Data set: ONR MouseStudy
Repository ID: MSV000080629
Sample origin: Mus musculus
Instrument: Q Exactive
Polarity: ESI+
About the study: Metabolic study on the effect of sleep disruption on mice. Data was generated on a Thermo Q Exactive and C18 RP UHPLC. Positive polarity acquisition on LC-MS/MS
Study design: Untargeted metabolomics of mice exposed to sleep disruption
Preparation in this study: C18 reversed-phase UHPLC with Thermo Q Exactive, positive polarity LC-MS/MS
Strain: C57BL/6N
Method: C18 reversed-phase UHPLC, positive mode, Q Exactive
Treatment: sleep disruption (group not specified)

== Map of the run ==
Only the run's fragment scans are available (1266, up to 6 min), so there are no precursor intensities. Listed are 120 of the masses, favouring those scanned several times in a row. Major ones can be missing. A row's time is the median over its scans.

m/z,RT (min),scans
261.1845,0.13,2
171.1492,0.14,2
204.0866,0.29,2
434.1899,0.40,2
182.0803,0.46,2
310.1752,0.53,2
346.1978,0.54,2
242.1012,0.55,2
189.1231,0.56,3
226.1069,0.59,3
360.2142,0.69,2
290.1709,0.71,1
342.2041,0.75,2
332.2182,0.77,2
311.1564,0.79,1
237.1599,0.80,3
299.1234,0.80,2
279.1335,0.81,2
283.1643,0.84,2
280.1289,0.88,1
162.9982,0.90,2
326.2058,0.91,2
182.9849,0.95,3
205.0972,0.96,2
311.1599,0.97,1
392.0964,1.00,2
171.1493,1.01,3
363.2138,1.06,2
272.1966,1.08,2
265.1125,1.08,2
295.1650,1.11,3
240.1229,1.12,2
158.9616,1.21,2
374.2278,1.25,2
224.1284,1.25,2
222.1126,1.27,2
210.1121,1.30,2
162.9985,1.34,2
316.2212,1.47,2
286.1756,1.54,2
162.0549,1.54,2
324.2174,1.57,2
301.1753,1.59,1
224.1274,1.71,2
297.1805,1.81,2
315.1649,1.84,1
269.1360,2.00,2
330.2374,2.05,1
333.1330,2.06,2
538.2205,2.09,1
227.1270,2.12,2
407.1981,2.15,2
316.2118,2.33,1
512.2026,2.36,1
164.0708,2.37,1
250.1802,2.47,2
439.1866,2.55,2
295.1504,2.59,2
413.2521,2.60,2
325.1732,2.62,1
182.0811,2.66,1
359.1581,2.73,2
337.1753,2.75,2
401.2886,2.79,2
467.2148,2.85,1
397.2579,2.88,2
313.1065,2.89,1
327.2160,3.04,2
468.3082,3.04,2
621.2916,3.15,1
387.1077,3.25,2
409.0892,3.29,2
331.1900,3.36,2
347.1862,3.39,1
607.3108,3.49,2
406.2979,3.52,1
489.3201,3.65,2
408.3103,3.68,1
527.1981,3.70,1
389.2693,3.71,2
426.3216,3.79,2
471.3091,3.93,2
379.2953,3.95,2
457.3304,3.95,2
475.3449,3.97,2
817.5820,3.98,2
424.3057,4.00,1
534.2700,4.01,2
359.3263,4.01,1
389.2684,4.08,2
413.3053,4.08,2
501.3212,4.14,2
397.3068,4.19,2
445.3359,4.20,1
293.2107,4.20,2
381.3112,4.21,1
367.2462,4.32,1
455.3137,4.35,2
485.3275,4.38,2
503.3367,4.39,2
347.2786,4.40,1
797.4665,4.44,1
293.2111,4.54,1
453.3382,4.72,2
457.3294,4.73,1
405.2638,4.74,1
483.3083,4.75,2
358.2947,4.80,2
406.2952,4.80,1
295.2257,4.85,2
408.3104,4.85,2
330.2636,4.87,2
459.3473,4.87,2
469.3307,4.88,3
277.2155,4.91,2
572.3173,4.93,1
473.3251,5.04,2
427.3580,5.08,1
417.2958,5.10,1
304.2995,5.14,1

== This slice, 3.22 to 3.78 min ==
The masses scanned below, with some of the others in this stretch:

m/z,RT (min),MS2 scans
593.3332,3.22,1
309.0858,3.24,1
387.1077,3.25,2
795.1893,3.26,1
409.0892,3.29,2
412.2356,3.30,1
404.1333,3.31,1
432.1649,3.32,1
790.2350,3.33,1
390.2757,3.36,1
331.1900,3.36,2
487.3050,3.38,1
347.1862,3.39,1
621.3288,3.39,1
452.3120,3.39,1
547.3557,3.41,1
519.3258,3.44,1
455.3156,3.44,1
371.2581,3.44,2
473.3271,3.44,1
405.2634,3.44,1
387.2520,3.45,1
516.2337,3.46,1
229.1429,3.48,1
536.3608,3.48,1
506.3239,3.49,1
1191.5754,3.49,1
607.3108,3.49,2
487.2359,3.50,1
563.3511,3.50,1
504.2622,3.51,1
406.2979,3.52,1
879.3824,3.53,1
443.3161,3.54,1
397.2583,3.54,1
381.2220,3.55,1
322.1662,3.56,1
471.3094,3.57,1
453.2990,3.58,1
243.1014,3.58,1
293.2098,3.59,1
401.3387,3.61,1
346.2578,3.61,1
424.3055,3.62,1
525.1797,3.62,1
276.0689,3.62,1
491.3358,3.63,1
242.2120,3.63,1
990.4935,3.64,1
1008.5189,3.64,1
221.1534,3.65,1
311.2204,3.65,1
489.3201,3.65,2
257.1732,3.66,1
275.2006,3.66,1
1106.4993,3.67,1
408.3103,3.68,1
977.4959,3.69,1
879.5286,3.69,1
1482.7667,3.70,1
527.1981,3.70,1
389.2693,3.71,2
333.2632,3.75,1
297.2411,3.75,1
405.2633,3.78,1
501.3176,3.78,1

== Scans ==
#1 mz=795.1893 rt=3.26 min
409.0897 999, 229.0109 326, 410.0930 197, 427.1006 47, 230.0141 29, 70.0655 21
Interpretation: The ion is C40H36NaO16+. Estimated probability 0.96. Likely class: Coumarinolignans.
Assigned peaks: 229.0109 C10H6NaO5+

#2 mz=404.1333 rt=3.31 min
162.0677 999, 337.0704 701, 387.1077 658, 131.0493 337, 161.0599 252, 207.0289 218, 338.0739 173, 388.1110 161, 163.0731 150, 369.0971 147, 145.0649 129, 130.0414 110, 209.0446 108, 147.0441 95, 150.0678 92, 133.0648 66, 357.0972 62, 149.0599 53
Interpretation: Cleomiscosin A, COc1cc(C2Oc3c(OC)cc4ccc(=O)oc4c3OC2CO)ccc1O or a close isomer (C20H18O8, [M+NH4]+). Estimated probability 0.92. Likely class: Coumarinolignans.
Assigned peaks: 130.0414 C9H6O+•; 131.0493 C9H7O+; 133.0648 C9H9O+; 145.0649 C10H9O+; 147.0441 C9H7O2+; 149.0599 C9H9O2+; 161.0599 C10H9O2+; 162.0677 C10H10O2+•; 207.0289 C10H7O5+; 209.0446 C10H9O5+; 337.0704 C19H13O6+; 357.0972 C19H17O7+; 369.0971 C20H17O7+; 387.1077 C20H19O8+
Chance of each structure for C20H18O8 [M+NH4]+: Cleomiscosin A, COc1cc(C2Oc3c(OC)cc4ccc(=O)oc4c3OC2CO)ccc1O (0.37); Cleomiscosin B, COc1cc(C2Oc3c(c(OC)cc4ccc(=O)oc34)OC2CO)ccc1O (0.19); COc1ccc(C2Oc3c(OC)cc4ccc(=O)oc4c3OC2CO)cc1O (0.05); none of these (0.39)

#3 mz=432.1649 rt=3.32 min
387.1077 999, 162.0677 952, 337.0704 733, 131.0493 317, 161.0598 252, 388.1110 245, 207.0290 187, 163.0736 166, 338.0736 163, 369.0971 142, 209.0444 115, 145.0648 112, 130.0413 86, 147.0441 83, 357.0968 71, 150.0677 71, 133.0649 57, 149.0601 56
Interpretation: Ion C22H26NO8+, likely [M+NH4]+ of C22H22O8; structure open. Estimated probability 0.98.
Assigned peaks: 131.0493 C9H7O+; 133.0649 C9H9O+; 145.0648 C10H9O+; 147.0441 C9H7O2+; 149.0601 C9H9O2+; 161.0598 C10H9O2+; 162.0677 C10H10O2+•; 207.0290 C10H7O5+; 209.0444 C10H9O5+; 337.0704 C19H13O6+; 357.0968 C19H17O7+; 369.0971 C20H17O7+; 387.1077 C20H19O8+
Chance of each structure for C22H22O8 [M+NH4]+: CCOc1ccc(C2Oc3c(c(OC)cc4ccc(=O)oc34)OC2CO)cc1OC (0.12); none of these (0.88)

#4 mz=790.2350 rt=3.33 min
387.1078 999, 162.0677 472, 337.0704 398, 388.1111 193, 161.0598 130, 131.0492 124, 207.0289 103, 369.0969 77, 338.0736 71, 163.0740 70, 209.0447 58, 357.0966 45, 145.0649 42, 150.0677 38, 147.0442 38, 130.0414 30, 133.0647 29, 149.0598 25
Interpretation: Elutes with scan 2, and together they fit one molecule, C20H18O8, as [M+NH4]+ there and [2M+NH4]+ here. That would make the ion C40H40NO16+.
Assigned peaks: 131.0492 C9H7O+; 145.0649 C10H9O+; 161.0598 C10H9O2+; 162.0677 C10H10O2+•; 207.0289 C10H7O5+; 209.0447 C10H9O5+; 337.0704 C19H13O6+; 357.0966 C19H17O7+; 369.0969 C20H17O7+; 387.1078 C20H19O8+

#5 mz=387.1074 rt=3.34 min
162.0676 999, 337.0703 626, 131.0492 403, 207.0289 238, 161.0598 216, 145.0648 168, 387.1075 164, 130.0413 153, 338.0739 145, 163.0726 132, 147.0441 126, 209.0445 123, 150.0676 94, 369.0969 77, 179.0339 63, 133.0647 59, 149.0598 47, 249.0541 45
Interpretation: Comes out with scan 2, and the two masses fit one molecule, C20H18O8, as [M+NH4]+ there and [M+H]+ here. Level 2: Cleomiscosin A | C20H18O8 | [M+H]+ | COc1cc(C2Oc3c(OC)cc4ccc(=O)oc4c3OC2CO)ccc1O Regioisomers cannot be ruled out by MS2.
Assigned peaks: 130.0413 C9H6O+•; 131.0492 C9H7O+; 133.0647 C9H9O+; 145.0648 C10H9O+; 147.0441 C9H7O2+; 149.0598 C9H9O2+; 161.0598 C10H9O2+; 162.0676 C10H10O2+•; 179.0339 C9H7O4+; 207.0289 C10H7O5+; 209.0445 C10H9O5+; 249.0541 C16H9O3+; 337.0703 C19H13O6+; 369.0969 C20H17O7+; 387.1075 precursor

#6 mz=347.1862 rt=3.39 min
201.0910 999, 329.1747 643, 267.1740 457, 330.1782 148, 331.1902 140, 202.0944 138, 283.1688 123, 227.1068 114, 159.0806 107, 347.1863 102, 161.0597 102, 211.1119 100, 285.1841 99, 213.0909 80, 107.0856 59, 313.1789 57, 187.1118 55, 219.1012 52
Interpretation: The ion is C20H27O5+. Estimated probability 1.00.
Assigned peaks: 107.0856 C8H11+; 159.0806 C11H11O+; 161.0597 C10H9O2+; 187.1118 C13H15O+; 201.0910 C13H13O2+; 211.1119 C15H15O+; 213.0909 C14H13O2+; 219.1012 C13H15O3+; 227.1068 C15H15O2+; 267.1740 C19H23O+; 283.1688 C19H23O2+; 285.1841 C19H25O2+; 329.1747 C20H25O4+; 347.1863 precursor

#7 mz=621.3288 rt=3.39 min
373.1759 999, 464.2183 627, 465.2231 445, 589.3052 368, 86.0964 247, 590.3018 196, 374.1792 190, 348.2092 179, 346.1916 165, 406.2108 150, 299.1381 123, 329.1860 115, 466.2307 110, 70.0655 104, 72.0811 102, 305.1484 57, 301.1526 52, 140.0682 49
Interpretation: Ion C34H45N4O7+, likely [M+H]+ of C34H44N4O7; structure open. Estimated probability 0.93. Likely class: Tetrapyrroles and derivatives.
Assigned peaks: 70.0655 C4H8N+; 72.0811 C4H10N+; 86.0964 C5H12N+; 299.1381 C17H19N2O3+; 305.1484 C16H21N2O4+; 329.1860 C19H25N2O3+; 346.1916 C22H24N3O+; 348.2092 C24H28O2+•; 373.1759 C20H25N2O5+; 406.2108 C24H28N3O3+; 464.2183 C26H30N3O5+; 589.3052 C33H41N4O6+
Chance of each structure for C34H44N4O7 [M+H]+: CCC1=C(C)C(Cc2[nH]c(C=C3N=C(C=C4NC(=O)C(C)C4C(C)OC)C(C)=C3CCC(=O)O)c(CCC(=O)O)c2C)NC1=O (in silico) (0.11); none of these (0.89)

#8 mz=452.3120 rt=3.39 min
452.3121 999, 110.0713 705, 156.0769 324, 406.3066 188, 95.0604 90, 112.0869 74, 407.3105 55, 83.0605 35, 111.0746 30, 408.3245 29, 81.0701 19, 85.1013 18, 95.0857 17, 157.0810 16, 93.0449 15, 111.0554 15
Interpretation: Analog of FA 18:2 amide of histidine; mass difference +34.0055, +H2O2. Likely C24H41N3O5, observed as [M+H]+. Suggests two hydroxyls across a double bond. Treat the relationship as a lead only.
Assigned peaks: 81.0701 C6H9+; 83.0605 C4H7N2+; 93.0449 C5H5N2+; 95.0604 C5H7N2+; 95.0857 C7H11+; 110.0713 C5H8N3+; 112.0869 C5H10N3+; 156.0769 C6H10N3O2+; 406.3066 C23H40N3O3+; 452.3121 precursor

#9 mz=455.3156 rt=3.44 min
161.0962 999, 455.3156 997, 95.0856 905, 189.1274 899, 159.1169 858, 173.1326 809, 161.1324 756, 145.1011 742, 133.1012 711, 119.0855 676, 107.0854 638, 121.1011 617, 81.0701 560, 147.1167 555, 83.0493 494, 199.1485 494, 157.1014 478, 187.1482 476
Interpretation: The ion is C29H43O4+. Estimated probability 0.99.
Assigned peaks: 81.0701 C6H9+; 83.0493 C5H7O+; 95.0856 C7H11+; 107.0854 C8H11+; 119.0855 C9H11+; 145.1011 C11H13+; 147.1167 C11H15+; 157.1014 C12H13+; 159.1169 C12H15+; 161.0962 C11H13O+; 161.1324 C12H17+; 173.1326 C13H17+; 187.1482 C14H19+; 189.1274 C13H17O+; 199.1485 C15H19+; 455.3156 precursor

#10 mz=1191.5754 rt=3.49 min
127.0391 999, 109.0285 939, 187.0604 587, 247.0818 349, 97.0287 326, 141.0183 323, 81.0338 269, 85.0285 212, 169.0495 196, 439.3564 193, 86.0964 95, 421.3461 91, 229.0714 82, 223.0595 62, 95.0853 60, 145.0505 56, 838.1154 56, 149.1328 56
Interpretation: Ion C57H91O26+, likely [M+H]+ of C57H90O26; structure open. Estimated probability 0.91. Likely class: Organooxygen compounds.
Assigned peaks: 81.0338 C5H5O+; 85.0285 C4H5O2+; 95.0853 C7H11+; 97.0287 C5H5O2+; 109.0285 C6H5O2+; 127.0391 C6H7O3+; 141.0183 C6H5O4+; 145.0505 C6H9O4+; 149.1328 C11H17+; 169.0495 C8H9O4+; 187.0604 C8H11O5+; 223.0595 C11H11O5+; 229.0714 C10H13O6+; 247.0818 C10H15O7+; 421.3461 C30H45O+; 439.3564 C30H47O2+
Chance of each structure for C57H90O26 [M+H]+: CC(=O)OCC1OC(OC2C(O)COC(OC3C(O)C(C)(C)CC4C5=CCC6C7(C)CCC(OC8OC(C(=O)O)C(O)C(O)C8OC8OC(CO)C(O)C(O)C8O)C(C)(CO)C7CCC6(C)C5(C)CCC43C)C2O)C(O)C(OC(C)=O)C1O (in silico) (0.07); CC(=O)OCC1OC(OC2C(O)COC(OC3C(O)C(C)(C)CC4C5=CCC6C7(C)CCC(OC8OC(C(=O)O)C(O)C(O)C8OC8OC(CO)C(O)C(O)C8O)C(C)(CO)C7CCC6(C)C5(C)CCC43C)C2O)C(O)C(O)C1OC(C)=O (in silico) (0.06); none of these (0.87)

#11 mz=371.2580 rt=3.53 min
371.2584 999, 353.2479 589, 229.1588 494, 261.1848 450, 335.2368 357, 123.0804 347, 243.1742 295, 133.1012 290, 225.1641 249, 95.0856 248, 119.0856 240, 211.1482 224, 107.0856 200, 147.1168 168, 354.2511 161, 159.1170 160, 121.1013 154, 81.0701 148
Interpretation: The ion is C24H35O3+. Estimated probability 1.00.
Assigned peaks: 81.0701 C6H9+; 95.0856 C7H11+; 107.0856 C8H11+; 119.0856 C9H11+; 123.0804 C8H11O+; 147.1168 C11H15+; 159.1170 C12H15+; 211.1482 C16H19+; 225.1641 C17H21+; 229.1588 C16H21O+; 243.1742 C17H23O+; 261.1848 C17H25O2+; 335.2368 C24H31O+; 353.2479 C24H33O2+; 371.2584 precursor

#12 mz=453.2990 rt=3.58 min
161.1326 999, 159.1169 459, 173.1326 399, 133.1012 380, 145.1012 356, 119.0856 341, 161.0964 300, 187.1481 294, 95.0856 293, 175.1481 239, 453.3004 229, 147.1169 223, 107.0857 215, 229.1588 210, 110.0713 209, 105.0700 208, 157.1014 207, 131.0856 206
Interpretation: The ion is C29H41O4+. Estimated probability 0.92.
Assigned peaks: 95.0856 C7H11+; 105.0700 C8H9+; 107.0857 C8H11+; 119.0856 C9H11+; 131.0856 C10H11+; 145.1012 C11H13+; 147.1169 C11H15+; 157.1014 C12H13+; 159.1169 C12H15+; 161.0964 C11H13O+; 161.1326 C12H17+; 173.1326 C13H17+; 175.1481 C13H19+; 187.1481 C14H19+; 229.1588 C16H21O+; 453.3004 precursor

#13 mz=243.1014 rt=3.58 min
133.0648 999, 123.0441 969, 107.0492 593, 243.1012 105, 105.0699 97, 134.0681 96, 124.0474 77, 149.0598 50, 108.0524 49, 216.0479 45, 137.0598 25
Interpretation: Equol, C15H14O3, [M+H]+, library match (level 2). SMILES c1cc(O)ccc1C1COc2cc(O)ccc2C1.
Assigned peaks: 105.0699 C8H9+; 107.0492 C7H7O+ hydroxybenzyl; 123.0441 C7H7O2+; 133.0648 C9H9O+; 137.0598 C8H9O2+; 149.0598 C9H9O2+ (piece *C1COc2cc(O)ccc2C1); 243.1012 precursor

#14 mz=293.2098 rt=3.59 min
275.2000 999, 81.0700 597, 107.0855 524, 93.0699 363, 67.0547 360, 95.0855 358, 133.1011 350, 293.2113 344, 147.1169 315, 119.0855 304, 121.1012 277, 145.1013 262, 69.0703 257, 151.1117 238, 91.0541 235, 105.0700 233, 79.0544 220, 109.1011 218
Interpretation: The ion is C18H29O3+. Estimated probability 1.00.
Assigned peaks: 67.0547 C5H7+; 69.0703 C5H9+; 79.0544 C6H7+; 81.0700 C6H9+; 91.0541 C7H7+; 93.0699 C7H9+; 95.0855 C7H11+; 105.0700 C8H9+; 107.0855 C8H11+; 109.1011 C8H13+; 119.0855 C9H11+; 145.1013 C11H13+; 147.1169 C11H15+; 151.1117 C10H15O+; 275.2000 C18H27O2+; 293.2113 precursor

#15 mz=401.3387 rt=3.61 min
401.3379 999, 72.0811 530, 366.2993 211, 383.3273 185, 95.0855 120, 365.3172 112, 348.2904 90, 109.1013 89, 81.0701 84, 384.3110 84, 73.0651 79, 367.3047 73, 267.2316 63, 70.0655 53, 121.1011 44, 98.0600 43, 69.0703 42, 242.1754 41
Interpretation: Ion C22H45N2O4+, likely [M+H]+ of C22H44N2O4; structure open. Estimated probability 0.97.
Assigned peaks: 69.0703 C5H9+; 70.0655 C4H8N+; 72.0811 C4H10N+; 73.0651 C4H9O+; 81.0701 C6H9+; 95.0855 C7H11+; 98.0600 C5H8NO+; 109.1013 C8H13+; 242.1754 C13H24NO3+; 267.2316 C17H31O2+; 348.2904 C22H38NO2+; 365.3172 C22H41N2O2+; 366.2993 C22H40NO3+; 383.3273 C22H43N2O3+; 384.3110 C22H42NO4+; 401.3379 precursor

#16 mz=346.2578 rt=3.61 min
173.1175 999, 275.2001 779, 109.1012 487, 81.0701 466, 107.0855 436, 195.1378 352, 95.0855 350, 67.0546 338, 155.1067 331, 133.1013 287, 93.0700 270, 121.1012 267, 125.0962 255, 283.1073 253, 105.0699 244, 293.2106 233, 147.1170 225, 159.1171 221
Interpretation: Ion C18H36NO5+, likely [M+NH4]+ of C18H32O5; structure open. Estimated probability 0.98. Likely class: Fatty Acyls.
Assigned peaks: 67.0546 C5H7+; 81.0701 C6H9+; 93.0700 C7H9+; 95.0855 C7H11+; 105.0699 C8H9+; 107.0855 C8H11+; 109.1012 C8H13+; 125.0962 C8H13O+; 147.1170 C11H15+; 155.1067 C9H15O2+; 159.1171 C12H15+; 173.1175 C9H17O3+; 275.2001 C18H27O2+; 293.2106 C18H29O3+

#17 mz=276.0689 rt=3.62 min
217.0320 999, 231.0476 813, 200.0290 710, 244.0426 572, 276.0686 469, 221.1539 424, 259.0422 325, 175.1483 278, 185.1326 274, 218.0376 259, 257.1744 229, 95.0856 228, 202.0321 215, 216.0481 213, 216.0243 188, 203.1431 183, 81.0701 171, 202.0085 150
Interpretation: The ion is C14H14NO3S+. Estimated probability 0.90.
Assigned peaks: 81.0701 C6H9+; 200.0290 C12H8OS+•; 202.0085 C11H6O2S+•; 216.0243 C12H8O2S+•; 216.0481 C12H10NOS+; 217.0320 C12H9O2S+; 231.0476 C13H11O2S+; 244.0426 C13H10NO2S+; 259.0422 C14H11O3S+; 276.0686 precursor

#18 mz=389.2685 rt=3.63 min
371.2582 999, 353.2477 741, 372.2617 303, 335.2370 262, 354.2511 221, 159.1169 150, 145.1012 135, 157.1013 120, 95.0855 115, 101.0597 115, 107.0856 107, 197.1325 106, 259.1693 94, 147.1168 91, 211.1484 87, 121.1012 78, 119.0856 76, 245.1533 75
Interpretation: The ion is C24H37O4+. Estimated probability 1.00. Likely class: Steroids and steroid derivatives.
Assigned peaks: 95.0855 C7H11+; 101.0597 C5H9O2+; 107.0856 C8H11+; 119.0856 C9H11+; 145.1012 C11H13+; 147.1168 C11H15+; 157.1013 C12H13+; 159.1169 C12H15+; 197.1325 C15H17+; 211.1484 C16H19+; 245.1533 C16H21O2+; 259.1693 C17H23O2+; 335.2370 C24H31O+; 353.2477 C24H33O2+; 371.2582 C24H35O3+
Chance of each structure: 3beta-Hydroxy-11-oxo-5beta-chol-8-en-24-oic Acid, CC(CCC(=O)O)C1CCC2C3=C(C(=O)CC21C)C1(C)CCC(O)CC1CC3 as [M+H]+ (0.04); 3,12-Diketocholanic acid, CC(CCC(=O)O)C1CCC2C3CCC4CC(=O)CCC4(C)C3CC(=O)C12C as [M+H]+ (0.04); 3beta,7alpha,12alpha-Trihydroxychol-5-en-24-oic Acid, CC(CCC(=O)O)C1CCC2C3C(O)C=C4CC(O)CCC4(C)C3CC(O)C12C as [M+H-H2O]+ (0.03); none of these (0.89)

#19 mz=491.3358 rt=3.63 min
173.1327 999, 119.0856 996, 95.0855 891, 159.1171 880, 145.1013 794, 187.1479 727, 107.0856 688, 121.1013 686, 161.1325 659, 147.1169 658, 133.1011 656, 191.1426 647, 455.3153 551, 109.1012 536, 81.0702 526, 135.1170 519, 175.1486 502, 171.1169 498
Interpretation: The ion is C29H47O6+. Another ion of the same compound would help confirm this. Estimated probability 0.97.
Assigned peaks: 81.0702 C6H9+; 95.0855 C7H11+; 107.0856 C8H11+; 109.1012 C8H13+; 119.0856 C9H11+; 135.1170 C10H15+; 145.1013 C11H13+; 147.1169 C11H15+; 159.1171 C12H15+; 161.1325 C12H17+; 171.1169 C13H15+; 173.1327 C13H17+; 175.1486 C13H19+; 187.1479 C14H19+; 191.1426 C13H19O+; 455.3153 C29H43O4+

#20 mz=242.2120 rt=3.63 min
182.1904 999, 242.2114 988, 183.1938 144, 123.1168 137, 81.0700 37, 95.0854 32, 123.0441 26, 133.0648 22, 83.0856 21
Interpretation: Ion C14H28NO2+, likely [M+H]+ of C14H27NO2; structure open. Estimated probability 0.94.
Assigned peaks: 123.1168 C9H15+; 182.1904 C12H24N+; 242.2114 precursor

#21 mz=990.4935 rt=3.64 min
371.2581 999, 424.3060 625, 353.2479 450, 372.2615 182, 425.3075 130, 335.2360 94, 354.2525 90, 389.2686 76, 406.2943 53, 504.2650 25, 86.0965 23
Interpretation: The ion is C48H80NO16S2+. Another ion of the same compound would help confirm this. Estimated probability 0.95.
Assigned peaks: 335.2360 C24H31O+; 353.2479 C24H33O2+; 371.2581 C24H35O3+; 389.2686 C24H37O4+; 406.2943 C24H40NO4+

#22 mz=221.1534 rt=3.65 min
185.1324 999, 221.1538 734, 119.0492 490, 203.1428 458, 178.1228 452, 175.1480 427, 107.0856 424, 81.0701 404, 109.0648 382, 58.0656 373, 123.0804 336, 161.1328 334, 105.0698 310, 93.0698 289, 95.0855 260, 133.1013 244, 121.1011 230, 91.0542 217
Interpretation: The ion is C14H21O2+. Estimated probability 0.99.
Assigned peaks: 81.0701 C6H9+; 91.0542 C7H7+; 93.0698 C7H9+; 95.0855 C7H11+; 105.0698 C8H9+; 107.0856 C8H11+; 109.0648 C7H9O+; 119.0492 C8H7O+; 123.0804 C8H11O+; 161.1328 C12H17+; 175.1480 C13H19+; 185.1324 C14H17+; 203.1428 C14H19O+; 221.1538 precursor

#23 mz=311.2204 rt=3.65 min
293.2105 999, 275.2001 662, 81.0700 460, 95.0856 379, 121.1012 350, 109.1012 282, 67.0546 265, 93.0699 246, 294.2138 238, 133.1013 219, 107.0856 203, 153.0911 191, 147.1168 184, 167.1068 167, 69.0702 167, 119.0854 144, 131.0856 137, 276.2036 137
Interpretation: Elutes with scan 16, and the two masses fit one molecule, C18H32O5, as [M+NH4]+ there and [M+H-H2O]+ here. That would make the ion C18H31O4+.
Assigned peaks: 67.0546 C5H7+; 69.0702 C5H9+; 81.0700 C6H9+; 93.0699 C7H9+; 95.0856 C7H11+; 107.0856 C8H11+; 109.1012 C8H13+; 119.0854 C9H11+; 131.0856 C10H11+; 147.1168 C11H15+; 153.0911 C9H13O2+; 167.1068 C10H15O2+; 275.2001 C18H27O2+; 293.2105 C18H29O3+

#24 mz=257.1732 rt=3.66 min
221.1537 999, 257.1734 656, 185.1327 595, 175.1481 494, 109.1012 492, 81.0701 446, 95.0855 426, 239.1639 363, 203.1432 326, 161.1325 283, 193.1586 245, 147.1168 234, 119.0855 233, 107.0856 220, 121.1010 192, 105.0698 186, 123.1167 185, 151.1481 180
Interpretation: The ion is C14H25O4+. Estimated probability 1.00.
Assigned peaks: 81.0701 C6H9+; 95.0855 C7H11+; 105.0698 C8H9+; 107.0856 C8H11+; 109.1012 C8H13+; 119.0855 C9H11+; 123.1167 C9H15+; 147.1168 C11H15+; 151.1481 C11H19+; 161.1325 C12H17+; 175.1481 C13H19+; 185.1327 C14H17+; 193.1586 C13H21O+; 203.1432 C14H19O+; 221.1537 C14H21O2+; 239.1639 C14H23O3+; 257.1734 precursor

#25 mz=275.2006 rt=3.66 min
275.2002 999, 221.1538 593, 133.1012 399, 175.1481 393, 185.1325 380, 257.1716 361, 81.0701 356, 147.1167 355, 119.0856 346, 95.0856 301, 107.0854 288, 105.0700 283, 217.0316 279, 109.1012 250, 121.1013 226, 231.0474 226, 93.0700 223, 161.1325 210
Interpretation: The ion is C18H27O2+. May be an in-source fragment. Estimated probability 1.00.
Assigned peaks: 81.0701 C6H9+; 93.0700 C7H9+; 95.0856 C7H11+; 105.0700 C8H9+; 107.0854 C8H11+; 109.1012 C8H13+; 119.0856 C9H11+; 147.1167 C11H15+; 161.1325 C12H17+; 175.1481 C13H19+; 185.1325 C14H17+; 221.1538 C14H21O2+; 275.2002 precursor

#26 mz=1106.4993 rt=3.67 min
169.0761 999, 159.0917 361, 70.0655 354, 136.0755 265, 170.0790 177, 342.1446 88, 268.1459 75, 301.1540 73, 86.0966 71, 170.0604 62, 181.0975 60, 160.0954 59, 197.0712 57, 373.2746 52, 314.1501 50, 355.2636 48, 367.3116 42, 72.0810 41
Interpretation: Fragments with one fitting formula: 159.0917 C10H11N2+, 86.0966 C5H12N+, 70.0655 C4H8N+. Commonly read as 159.0917 (tryptophan immonium), 70.0655 (proline immonium), though other structures fit.

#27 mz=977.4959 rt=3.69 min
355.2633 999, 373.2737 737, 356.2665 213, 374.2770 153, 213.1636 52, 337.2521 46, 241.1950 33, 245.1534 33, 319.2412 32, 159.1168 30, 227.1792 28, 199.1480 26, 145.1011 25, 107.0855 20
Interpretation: The ion is C48H81O16S2+. Estimated probability 1.00.
Assigned peaks: 213.1636 C16H21+; 337.2521 C24H33O+; 355.2633 C24H35O2+; 373.2737 C24H37O3+
Chance of each structure for C24H40O8S [2M+H]+: Cholic acid 3-sulfate, CC(CCC(=O)O)C1CCC2C3C(O)CC4CC(OS(=O)(=O)O)CCC4(C)C3CC(O)C12C (0.13); none of these (0.87)

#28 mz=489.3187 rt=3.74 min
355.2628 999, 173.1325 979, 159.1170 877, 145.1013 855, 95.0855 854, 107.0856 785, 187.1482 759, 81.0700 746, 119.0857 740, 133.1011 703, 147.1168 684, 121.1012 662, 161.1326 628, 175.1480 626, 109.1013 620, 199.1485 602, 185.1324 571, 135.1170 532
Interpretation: Ion formula probably C29H45O6+. Estimated probability 0.81.
Assigned peaks: 81.0700 C6H9+; 95.0855 C7H11+; 107.0856 C8H11+; 109.1013 C8H13+; 119.0857 C9H11+; 135.1170 C10H15+; 145.1013 C11H13+; 147.1168 C11H15+; 159.1170 C12H15+; 161.1326 C12H17+; 173.1325 C13H17+; 175.1480 C13H19+; 185.1324 C14H17+; 187.1482 C14H19+; 199.1485 C15H19+; 355.2628 C24H35O2+
Chance of each structure for C29H44O6 [M+H]+: CC1(C)CCC2(C(=O)O)CCC3=C(CCC4C3(C)CCC3C4(C)CC(O)C(O)C3(C)C(=O)O)C2C1 (0.11); none of these (0.89)

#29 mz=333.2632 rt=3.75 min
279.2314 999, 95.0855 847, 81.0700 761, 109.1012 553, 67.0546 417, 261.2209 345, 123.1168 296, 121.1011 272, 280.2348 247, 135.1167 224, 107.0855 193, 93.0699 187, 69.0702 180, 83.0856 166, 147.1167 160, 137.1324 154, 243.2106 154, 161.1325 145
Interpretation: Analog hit: 13,14-dihydro Prostaglandin F1-alpha | CCCCCC(O)CCC1C(O)CC(O)C1CCCCCCC(=O)O | [M+H]+ | delta -26.0157 | -C2H2. That gives C18H36O5 ([M+H]+). Reads as C2H2 fewer. The link is tentative.
Assigned peaks: 67.0546 C5H7+; 69.0702 C5H9+; 81.0700 C6H9+; 83.0856 C6H11+; 93.0699 C7H9+; 95.0855 C7H11+; 107.0855 C8H11+; 109.1012 C8H13+; 123.1168 C9H15+; 135.1167 C10H15+; 137.1324 C10H17+; 147.1167 C11H15+; 161.1325 C12H17+; 243.2106 C18H27+; 261.2209 C18H29O+; 279.2314 C18H31O2+

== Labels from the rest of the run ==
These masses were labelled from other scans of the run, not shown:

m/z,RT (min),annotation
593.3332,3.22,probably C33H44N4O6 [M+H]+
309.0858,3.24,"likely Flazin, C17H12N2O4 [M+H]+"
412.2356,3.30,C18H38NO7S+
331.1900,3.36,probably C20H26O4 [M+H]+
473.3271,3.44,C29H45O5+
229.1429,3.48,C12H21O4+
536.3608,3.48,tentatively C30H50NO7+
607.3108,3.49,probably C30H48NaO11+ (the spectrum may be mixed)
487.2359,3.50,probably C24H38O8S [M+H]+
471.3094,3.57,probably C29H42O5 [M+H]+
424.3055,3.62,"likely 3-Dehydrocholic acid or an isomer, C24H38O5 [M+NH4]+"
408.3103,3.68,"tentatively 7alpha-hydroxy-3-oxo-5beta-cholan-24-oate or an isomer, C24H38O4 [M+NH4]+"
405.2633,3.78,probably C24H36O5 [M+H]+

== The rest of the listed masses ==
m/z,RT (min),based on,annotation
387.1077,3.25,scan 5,"putatively Cleomiscosin A, C20H18O8 [M+H]+"
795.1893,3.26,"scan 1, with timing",probably [2M+Na]+ of the molecule that gives 387.1077 (putatively Cleomiscosin A)
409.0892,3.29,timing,probably [M+Na]+ of the molecule that gives 387.1077 (putatively Cleomiscosin A)
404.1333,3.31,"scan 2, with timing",probably [M+NH4]+ of the molecule that gives 387.1077 (putatively Cleomiscosin A)
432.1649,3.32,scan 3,probably C22H22O8 [M+NH4]+
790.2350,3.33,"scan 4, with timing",probably [2M+NH4]+ of the molecule that gives 387.1077 (putatively Cleomiscosin A)
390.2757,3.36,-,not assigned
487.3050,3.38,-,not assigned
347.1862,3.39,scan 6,C20H27O5+
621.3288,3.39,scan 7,probably C34H44N4O7 [M+H]+
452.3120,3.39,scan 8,probably C24H41N3O5 [M+H]+
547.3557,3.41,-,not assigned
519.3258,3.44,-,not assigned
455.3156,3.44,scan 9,C29H43O4+
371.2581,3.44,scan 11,C24H35O3+
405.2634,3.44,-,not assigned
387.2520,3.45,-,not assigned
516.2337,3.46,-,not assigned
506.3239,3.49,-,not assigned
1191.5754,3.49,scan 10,probably C57H90O26 [M+H]+
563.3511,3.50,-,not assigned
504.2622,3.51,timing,probably [M+NH4]+ of the molecule that gives 487.2359 (C24H38O8S)
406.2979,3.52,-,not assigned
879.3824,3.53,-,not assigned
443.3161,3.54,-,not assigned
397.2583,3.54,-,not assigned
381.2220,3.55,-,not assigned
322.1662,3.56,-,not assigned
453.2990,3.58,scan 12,C29H41O4+
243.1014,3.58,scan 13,"putatively Equol, C15H14O3 [M+H]+"
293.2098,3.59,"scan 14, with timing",probably [M+H-2H2O]+ of the molecule that gives 346.2578 (C18H32O5)
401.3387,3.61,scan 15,probably C22H44N2O4 [M+H]+
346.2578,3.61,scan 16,probably C18H32O5 [M+NH4]+
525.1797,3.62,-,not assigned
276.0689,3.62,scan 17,C14H14NO3S+
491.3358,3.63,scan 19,probably C29H47O6+
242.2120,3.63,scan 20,probably C14H27NO2 [M+H]+
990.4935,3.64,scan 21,probably C48H80NO16S2+
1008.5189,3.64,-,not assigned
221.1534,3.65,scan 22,C14H21O2+
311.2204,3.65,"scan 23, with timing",probably [M+H-H2O]+ of the molecule that gives 346.2578 (C18H32O5)
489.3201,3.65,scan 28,tentatively C29H45O6+
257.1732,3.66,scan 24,C14H25O4+
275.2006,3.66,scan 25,C18H27O2+
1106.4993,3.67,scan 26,not assigned
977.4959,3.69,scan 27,C48H81O16S2+
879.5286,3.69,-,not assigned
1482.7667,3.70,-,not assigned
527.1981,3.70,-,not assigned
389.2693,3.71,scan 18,C24H37O4+
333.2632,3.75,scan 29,probably C18H36O5 [M+H]+
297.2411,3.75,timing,probably [M+H-2H2O]+ of the molecule that gives 333.2632 (C18H36O5)
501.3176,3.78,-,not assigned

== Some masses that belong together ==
- At 3.25 min, 5 masses probably come from one molecule, putatively Cleomiscosin A (C20H18O8): 387.1077 [M+H]+, 409.0892 [M+Na]+, 404.1333 [M+NH4]+, 795.1893 [2M+Na]+ and 790.2350 [2M+NH4]+.
- At 3.50 min, 2 masses probably come from one molecule, C24H38O8S: 487.2359 [M+H]+ and 504.2622 [M+NH4]+.
- At 3.61 min, 3 masses probably come from one molecule, C18H32O5: 346.2578 [M+NH4]+, 311.2204 [M+H-H2O]+ and 293.2098 [M+H-2H2O]+.
- At 3.75 min, 2 masses probably come from one molecule, C18H36O5: 333.2632 [M+H]+ and 297.2411 [M+H-2H2O]+.